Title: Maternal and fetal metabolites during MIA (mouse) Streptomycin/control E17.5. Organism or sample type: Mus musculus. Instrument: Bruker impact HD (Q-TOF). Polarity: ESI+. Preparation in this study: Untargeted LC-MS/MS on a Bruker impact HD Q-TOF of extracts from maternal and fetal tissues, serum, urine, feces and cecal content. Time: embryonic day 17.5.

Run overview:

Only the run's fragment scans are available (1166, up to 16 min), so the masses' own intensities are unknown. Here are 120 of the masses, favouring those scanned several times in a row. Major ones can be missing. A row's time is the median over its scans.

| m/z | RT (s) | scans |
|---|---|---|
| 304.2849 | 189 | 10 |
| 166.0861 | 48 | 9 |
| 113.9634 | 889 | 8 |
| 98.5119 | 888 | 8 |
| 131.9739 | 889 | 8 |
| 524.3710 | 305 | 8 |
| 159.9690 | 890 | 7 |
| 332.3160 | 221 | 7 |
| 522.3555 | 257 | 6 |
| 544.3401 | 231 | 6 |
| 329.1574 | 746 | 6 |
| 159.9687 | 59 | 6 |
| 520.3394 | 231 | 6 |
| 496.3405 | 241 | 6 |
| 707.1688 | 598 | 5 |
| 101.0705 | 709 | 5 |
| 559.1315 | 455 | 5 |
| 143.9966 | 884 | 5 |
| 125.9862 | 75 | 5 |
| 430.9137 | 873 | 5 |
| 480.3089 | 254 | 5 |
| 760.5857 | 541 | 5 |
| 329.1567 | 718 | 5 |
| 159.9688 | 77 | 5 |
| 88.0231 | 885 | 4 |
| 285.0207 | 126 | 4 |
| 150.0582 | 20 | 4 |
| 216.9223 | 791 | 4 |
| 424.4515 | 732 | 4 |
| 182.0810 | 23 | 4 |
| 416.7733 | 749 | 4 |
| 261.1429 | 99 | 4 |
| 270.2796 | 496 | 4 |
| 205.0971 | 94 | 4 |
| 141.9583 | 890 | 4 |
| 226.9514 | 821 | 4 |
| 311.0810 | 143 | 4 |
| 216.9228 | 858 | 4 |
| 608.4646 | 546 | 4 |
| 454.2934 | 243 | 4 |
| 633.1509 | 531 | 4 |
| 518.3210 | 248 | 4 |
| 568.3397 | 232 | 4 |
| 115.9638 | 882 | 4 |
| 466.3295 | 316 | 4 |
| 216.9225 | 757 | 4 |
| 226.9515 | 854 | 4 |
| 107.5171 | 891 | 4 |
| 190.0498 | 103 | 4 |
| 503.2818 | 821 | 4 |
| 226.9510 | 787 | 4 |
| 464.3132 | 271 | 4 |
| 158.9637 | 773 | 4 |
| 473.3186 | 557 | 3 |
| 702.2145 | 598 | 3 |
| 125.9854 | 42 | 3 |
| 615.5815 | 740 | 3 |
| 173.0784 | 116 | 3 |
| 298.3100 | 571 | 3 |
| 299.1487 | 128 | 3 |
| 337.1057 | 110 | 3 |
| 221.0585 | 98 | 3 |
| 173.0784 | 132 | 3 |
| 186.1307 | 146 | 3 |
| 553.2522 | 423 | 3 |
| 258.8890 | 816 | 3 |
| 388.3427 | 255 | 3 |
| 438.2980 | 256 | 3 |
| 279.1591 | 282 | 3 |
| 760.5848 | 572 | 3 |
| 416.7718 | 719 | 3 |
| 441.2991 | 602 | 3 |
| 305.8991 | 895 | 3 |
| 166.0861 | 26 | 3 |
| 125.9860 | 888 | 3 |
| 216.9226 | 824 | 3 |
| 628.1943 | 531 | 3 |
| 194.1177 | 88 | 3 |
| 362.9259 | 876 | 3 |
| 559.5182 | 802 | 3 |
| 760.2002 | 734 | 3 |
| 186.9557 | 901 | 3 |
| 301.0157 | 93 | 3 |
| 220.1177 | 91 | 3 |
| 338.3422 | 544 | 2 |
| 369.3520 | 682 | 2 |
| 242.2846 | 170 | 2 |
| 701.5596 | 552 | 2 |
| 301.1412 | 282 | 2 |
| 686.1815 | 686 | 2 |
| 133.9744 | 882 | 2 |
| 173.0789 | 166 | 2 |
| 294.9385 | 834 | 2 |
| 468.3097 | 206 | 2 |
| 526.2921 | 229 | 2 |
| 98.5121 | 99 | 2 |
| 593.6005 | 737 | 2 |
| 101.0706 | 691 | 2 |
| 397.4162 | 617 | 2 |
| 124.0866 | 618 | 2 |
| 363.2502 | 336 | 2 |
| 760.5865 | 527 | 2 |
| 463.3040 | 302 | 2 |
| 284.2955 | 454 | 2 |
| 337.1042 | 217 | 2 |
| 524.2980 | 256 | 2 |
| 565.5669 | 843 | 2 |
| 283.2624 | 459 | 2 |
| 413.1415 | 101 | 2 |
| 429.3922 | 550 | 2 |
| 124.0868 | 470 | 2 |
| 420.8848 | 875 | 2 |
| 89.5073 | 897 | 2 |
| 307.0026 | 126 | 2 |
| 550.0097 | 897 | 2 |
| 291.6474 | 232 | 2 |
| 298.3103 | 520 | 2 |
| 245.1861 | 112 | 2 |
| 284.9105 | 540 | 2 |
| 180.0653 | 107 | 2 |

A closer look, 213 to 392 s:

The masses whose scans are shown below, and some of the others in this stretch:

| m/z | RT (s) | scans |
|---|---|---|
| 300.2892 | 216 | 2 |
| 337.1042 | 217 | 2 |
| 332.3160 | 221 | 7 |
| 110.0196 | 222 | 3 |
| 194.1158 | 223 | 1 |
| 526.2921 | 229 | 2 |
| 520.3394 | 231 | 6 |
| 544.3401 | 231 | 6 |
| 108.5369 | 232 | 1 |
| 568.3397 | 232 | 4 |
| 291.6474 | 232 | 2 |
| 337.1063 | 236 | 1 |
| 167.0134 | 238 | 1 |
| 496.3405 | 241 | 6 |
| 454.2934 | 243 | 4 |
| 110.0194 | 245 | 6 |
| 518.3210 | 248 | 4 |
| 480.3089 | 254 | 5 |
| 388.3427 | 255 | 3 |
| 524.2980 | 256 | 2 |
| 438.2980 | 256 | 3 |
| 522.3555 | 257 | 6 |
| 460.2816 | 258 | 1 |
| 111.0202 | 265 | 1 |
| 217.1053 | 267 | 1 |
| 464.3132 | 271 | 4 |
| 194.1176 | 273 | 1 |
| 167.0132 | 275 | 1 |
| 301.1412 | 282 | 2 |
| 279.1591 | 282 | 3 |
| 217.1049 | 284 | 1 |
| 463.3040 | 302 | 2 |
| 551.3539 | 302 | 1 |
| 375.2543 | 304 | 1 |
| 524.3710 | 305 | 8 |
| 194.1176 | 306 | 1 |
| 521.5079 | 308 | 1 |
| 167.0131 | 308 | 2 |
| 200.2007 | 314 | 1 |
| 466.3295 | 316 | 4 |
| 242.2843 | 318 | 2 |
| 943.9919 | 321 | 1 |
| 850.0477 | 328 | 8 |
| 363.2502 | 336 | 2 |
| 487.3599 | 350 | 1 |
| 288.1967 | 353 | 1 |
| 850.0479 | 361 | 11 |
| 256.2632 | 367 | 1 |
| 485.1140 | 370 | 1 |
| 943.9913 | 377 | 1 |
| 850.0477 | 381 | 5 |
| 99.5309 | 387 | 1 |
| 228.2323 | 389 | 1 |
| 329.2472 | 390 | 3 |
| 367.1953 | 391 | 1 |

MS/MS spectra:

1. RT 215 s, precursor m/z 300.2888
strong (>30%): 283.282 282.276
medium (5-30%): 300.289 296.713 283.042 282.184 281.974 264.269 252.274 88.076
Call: Likely formula C18H37NO2 ([M+H]+, ion C18H38NO2+).

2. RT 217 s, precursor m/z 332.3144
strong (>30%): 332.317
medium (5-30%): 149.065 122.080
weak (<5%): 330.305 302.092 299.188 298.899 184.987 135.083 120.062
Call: Ion formula probably C19H42NO3+. A better scan would help confirm this.

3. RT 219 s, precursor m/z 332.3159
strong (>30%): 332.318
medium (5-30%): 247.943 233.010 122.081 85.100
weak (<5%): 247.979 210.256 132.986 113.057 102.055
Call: Ion formula probably C19H42NO3+. A better scan would help confirm this.

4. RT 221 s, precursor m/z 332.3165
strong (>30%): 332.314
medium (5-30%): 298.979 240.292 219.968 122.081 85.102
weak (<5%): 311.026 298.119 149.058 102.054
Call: Ion formula probably C19H42NO3+.

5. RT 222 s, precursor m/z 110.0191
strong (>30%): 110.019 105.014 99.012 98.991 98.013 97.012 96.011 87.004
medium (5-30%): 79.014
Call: Reads as inorganic or metal-containing ion. A better scan would help confirm this. Estimated probability 0.80.

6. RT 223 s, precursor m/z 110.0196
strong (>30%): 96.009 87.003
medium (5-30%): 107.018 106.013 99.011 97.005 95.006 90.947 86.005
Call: Reads as inorganic or metal-containing ion. Estimated probability 0.81.

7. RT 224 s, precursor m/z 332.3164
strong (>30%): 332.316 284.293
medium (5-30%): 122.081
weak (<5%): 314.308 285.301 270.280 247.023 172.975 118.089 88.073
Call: Ion formula probably C19H42NO3+. A better scan would help confirm this. Estimated probability 0.76.
Fragment ions: 122.081 C4H12NO3+; 270.280 C17H36NO+; 284.293 C18H38NO+; 314.308 C19H40NO2+; 332.316 precursor

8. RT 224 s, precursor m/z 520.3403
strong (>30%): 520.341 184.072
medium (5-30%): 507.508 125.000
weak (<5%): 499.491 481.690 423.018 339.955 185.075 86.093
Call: Tentatively the lipid LPC 18:2 (C26H50NO7P, [M+H]+). Estimated probability 0.58.
Fragment ions: 125.000 C2H6O4P+; 184.072 C5H15NO4P+; 520.341 precursor

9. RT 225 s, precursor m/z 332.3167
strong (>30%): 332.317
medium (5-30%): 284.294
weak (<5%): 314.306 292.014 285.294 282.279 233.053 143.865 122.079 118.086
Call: Ion formula probably C19H42NO3+. A better scan would help confirm this. Estimated probability 0.79.
Fragment ions: 118.086 C5H12NO2+; 282.279 C18H36NO+; 284.294 C18H38NO+; 314.306 C19H40NO2+; 332.317 precursor

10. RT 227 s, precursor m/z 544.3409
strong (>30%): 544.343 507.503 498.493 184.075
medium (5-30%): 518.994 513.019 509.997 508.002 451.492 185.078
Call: Ion formula probably C28H51NO7P+.

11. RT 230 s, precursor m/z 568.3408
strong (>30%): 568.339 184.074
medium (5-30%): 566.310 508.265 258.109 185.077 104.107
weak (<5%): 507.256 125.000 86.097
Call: Likely the lipid LPC 22:6 (C30H50NO7P, [M+H]+). A better scan would help confirm this. Estimated probability 0.80.
Fragment ions: 86.097 C5H12N+; 104.107 C5H14NO+; 125.000 C2H6O4P+; 184.074 C5H15NO4P+; 258.109 C8H21NO6P+; 568.339 precursor

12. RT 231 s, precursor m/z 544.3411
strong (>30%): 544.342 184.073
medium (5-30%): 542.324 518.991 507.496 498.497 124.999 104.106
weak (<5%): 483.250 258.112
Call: Tentatively the lipid LPC 20:4 (C28H50NO7P, [M+H]+). Estimated probability 0.58.
Fragment ions: 104.106 C5H14NO+; 124.999 C2H6O4P+; 184.073 C5H15NO4P+; 544.342 precursor

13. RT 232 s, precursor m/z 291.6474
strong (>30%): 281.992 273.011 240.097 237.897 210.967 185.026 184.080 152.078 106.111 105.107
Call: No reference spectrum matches. No formula scored well.

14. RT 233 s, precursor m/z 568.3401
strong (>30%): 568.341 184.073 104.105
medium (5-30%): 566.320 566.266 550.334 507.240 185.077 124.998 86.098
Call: Likely the lipid LPC 22:6 (C30H50NO7P, [M+H]+). A better scan would help confirm this. Estimated probability 0.71.
Fragment ions: 86.098 C5H12N+; 184.073 C5H15NO4P+; 550.334 C30H49NO6P+; 568.341 precursor

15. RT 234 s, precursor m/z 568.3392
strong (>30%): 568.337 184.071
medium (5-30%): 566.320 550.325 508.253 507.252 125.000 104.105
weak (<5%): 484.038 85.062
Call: Ion formula C30H51NO7P+; adduct and structure open. A better scan would help confirm this.

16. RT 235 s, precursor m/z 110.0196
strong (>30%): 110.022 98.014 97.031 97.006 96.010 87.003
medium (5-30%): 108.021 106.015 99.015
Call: Reads as inorganic or metal-containing ion. Estimated probability 0.81.

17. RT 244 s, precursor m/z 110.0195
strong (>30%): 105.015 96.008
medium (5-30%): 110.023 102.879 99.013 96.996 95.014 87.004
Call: Reads as inorganic or metal-containing ion. A better scan would help confirm this. Estimated probability 0.78.

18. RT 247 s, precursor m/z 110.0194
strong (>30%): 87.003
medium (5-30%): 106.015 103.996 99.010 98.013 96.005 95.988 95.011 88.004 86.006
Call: Reads as inorganic or metal-containing ion. A better scan would help confirm this. Estimated probability 0.80.

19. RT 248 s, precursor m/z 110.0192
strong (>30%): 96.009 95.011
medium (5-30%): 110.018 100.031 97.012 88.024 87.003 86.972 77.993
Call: Reads as inorganic or metal-containing ion. A better scan would help confirm this. Estimated probability 0.79.

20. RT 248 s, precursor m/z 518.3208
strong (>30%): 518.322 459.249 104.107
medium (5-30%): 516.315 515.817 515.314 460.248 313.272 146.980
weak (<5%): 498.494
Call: Likely the lipid LPC 16:0 (C24H50NO7P, [M+Na]+). Estimated probability 0.86.
Fragment ions: 104.107 C5H14NO+; 459.249 C21H41NaO7P+; 460.248 C20H40NNaO7P+; 518.322 precursor

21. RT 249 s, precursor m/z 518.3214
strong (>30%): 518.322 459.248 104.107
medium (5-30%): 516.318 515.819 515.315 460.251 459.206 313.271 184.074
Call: Ion formula C24H50NNaO7P+; adduct and structure open. A better scan would help confirm this.

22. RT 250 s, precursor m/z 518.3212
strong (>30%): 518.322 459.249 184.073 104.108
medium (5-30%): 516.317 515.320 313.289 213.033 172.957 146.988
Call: Tentatively the lipid LPC 16:0 (C24H50NO7P, [M+Na]+). Estimated probability 0.58.
Fragment ions: 104.108 C5H14NO+; 459.249 C21H41NaO7P+

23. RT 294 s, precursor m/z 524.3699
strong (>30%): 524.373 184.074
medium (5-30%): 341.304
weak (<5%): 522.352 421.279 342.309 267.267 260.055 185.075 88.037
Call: Ion formula C26H55NO7P+; adduct and structure open. Estimated probability 0.98. Likely class: Glycerophospholipids. A better scan would help confirm this.
Fragment ions: 184.074 C5H15NO4P+; 267.267 C18H35O+; 341.304 C21H41O3+; 524.373 precursor

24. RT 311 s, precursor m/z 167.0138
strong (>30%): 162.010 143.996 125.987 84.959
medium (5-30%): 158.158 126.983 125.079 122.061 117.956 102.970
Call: Reads as inorganic or metal-containing ion. Estimated probability 0.80.

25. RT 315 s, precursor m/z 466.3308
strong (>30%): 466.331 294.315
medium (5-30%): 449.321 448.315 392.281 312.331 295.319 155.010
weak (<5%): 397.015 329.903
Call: Tentatively the lipid LPE O-18:1 (C23H48NO6P, [M+H]+). Estimated probability 0.65.
Fragment ions: 155.010 C3H8O5P+; 294.315 C20H40N+; 466.331 precursor

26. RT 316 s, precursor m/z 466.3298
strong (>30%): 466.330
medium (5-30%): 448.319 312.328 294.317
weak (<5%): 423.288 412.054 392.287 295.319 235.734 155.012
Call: Tentatively the lipid LPE O-18:1 (C23H48NO6P, [M+H]+). Estimated probability 0.69.
Fragment ions: 294.317 C20H40N+; 312.328 C20H42NO+; 423.288 C21H44O6P+; 448.319 C23H47NO5P+; 466.330 precursor

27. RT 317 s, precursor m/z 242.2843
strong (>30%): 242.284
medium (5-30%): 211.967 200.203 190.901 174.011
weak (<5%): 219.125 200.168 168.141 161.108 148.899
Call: Ion formula probably C16H36N+.

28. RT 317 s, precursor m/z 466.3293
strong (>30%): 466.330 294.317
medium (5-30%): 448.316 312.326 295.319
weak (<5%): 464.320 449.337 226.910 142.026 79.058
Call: Likely the lipid LPE O-18:1 (C23H48NO6P, [M+H]+). Estimated probability 0.74.
Fragment ions: 142.026 C2H9NO4P+; 294.317 C20H40N+; 312.326 C20H42NO+; 466.330 precursor

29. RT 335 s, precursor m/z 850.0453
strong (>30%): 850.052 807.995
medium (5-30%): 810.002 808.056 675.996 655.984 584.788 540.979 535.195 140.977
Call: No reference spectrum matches. No formula scored well. Neutral losses: C3H6 to 807.995.

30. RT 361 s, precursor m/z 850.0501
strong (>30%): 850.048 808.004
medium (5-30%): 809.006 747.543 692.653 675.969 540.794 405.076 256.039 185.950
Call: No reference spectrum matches. No formula scored well. Neutral losses: C3H6 to 808.004.

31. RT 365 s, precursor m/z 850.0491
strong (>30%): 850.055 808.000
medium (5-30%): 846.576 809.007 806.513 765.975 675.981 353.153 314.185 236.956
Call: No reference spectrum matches. No formula scored well. Neutral losses: C3H6 to 808.000.

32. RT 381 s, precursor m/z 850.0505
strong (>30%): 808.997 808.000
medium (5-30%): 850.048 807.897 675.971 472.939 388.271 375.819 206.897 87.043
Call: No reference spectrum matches. No formula scored well. Neutral losses: C3H6 to 808.000.

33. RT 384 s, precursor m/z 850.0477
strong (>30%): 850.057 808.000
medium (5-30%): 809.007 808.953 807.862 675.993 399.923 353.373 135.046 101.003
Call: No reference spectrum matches. No formula scored well. Neutral losses: C3H6 to 808.000.

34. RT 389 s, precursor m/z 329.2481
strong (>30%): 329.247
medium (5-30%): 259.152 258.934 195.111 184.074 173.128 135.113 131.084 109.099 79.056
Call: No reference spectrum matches. No formula scored well.

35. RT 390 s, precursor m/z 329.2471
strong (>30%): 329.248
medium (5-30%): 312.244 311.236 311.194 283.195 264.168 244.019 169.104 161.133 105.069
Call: Ion formula probably C22H33O2+.

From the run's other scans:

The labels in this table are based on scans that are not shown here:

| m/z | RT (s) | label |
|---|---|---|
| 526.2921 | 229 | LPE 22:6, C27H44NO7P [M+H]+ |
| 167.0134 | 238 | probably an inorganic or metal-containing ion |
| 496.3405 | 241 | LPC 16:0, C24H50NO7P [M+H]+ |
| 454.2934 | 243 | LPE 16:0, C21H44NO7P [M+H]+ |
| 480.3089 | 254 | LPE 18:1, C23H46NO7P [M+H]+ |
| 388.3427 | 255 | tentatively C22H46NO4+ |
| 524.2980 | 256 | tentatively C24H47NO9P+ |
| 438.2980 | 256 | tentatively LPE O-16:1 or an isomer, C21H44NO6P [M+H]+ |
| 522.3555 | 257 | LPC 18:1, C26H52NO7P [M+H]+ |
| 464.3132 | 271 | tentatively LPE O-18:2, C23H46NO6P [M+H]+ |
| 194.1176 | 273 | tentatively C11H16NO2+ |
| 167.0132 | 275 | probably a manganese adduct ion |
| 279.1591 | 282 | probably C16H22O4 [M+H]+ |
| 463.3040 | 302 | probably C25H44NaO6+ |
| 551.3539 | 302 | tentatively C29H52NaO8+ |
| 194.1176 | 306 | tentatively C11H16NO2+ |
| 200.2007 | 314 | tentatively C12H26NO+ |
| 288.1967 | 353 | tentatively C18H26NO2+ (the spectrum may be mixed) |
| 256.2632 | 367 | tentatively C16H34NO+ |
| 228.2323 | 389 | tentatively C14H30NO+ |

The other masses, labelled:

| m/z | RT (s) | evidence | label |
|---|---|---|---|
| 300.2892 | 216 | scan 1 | probably C18H37NO2 [M+H]+ |
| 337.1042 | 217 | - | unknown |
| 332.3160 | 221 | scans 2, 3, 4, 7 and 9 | tentatively C19H42NO3+ |
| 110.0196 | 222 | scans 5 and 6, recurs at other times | probably an inorganic or metal-containing ion (perhaps background, or a peak's tail) |
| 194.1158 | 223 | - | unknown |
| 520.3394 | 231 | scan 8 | tentatively LPC 18:2, C26H50NO7P [M+H]+ |
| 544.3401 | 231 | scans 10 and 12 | tentatively LPC 20:4, C28H50NO7P [M+H]+ |
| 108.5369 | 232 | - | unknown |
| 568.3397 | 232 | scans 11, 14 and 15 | likely LPC 22:6, C30H50NO7P [M+H]+ |
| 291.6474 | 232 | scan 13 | unknown |
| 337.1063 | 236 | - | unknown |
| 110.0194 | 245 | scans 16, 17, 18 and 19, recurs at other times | probably an inorganic or metal-containing ion (perhaps background, or a peak's tail) |
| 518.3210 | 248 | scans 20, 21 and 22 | likely LPC 16:0, C24H50NO7P [M+Na]+ |
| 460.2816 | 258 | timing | probably [M+Na]+ of the molecule that gives 438.2980 (tentatively LPE O-16:1 or an isomer) |
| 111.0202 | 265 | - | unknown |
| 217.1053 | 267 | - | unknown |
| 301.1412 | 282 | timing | probably [M+Na]+ of the molecule that gives 279.1591 (C16H22O4) |
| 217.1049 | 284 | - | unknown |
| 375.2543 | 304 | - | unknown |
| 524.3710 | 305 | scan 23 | probably C26H55NO7P+ |
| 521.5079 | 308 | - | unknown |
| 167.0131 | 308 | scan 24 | probably an inorganic or metal-containing ion |
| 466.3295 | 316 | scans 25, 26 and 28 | likely LPE O-18:1, C23H48NO6P [M+H]+ |
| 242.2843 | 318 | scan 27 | tentatively C16H36N+ |
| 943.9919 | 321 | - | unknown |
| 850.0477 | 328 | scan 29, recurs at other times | unknown (perhaps background, or a peak's tail) |
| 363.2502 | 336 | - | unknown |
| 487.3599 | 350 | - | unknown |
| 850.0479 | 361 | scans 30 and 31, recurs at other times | unknown (perhaps background, or a peak's tail) |
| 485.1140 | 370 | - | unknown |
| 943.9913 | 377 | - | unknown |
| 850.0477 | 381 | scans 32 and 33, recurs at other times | unknown (perhaps background, or a peak's tail) |
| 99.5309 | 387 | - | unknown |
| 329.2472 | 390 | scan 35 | tentatively C22H33O2+ |
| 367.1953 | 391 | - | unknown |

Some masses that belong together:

- At 256 s, 2 masses probably come from one molecule, tentatively LPE O-16:1 or an isomer (C21H44NO6P): 438.2980 [M+H]+ and 460.2816 [M+Na]+.
- At 282 s, 2 masses probably come from one molecule, C16H22O4: 279.1591 [M+H]+ and 301.1412 [M+Na]+.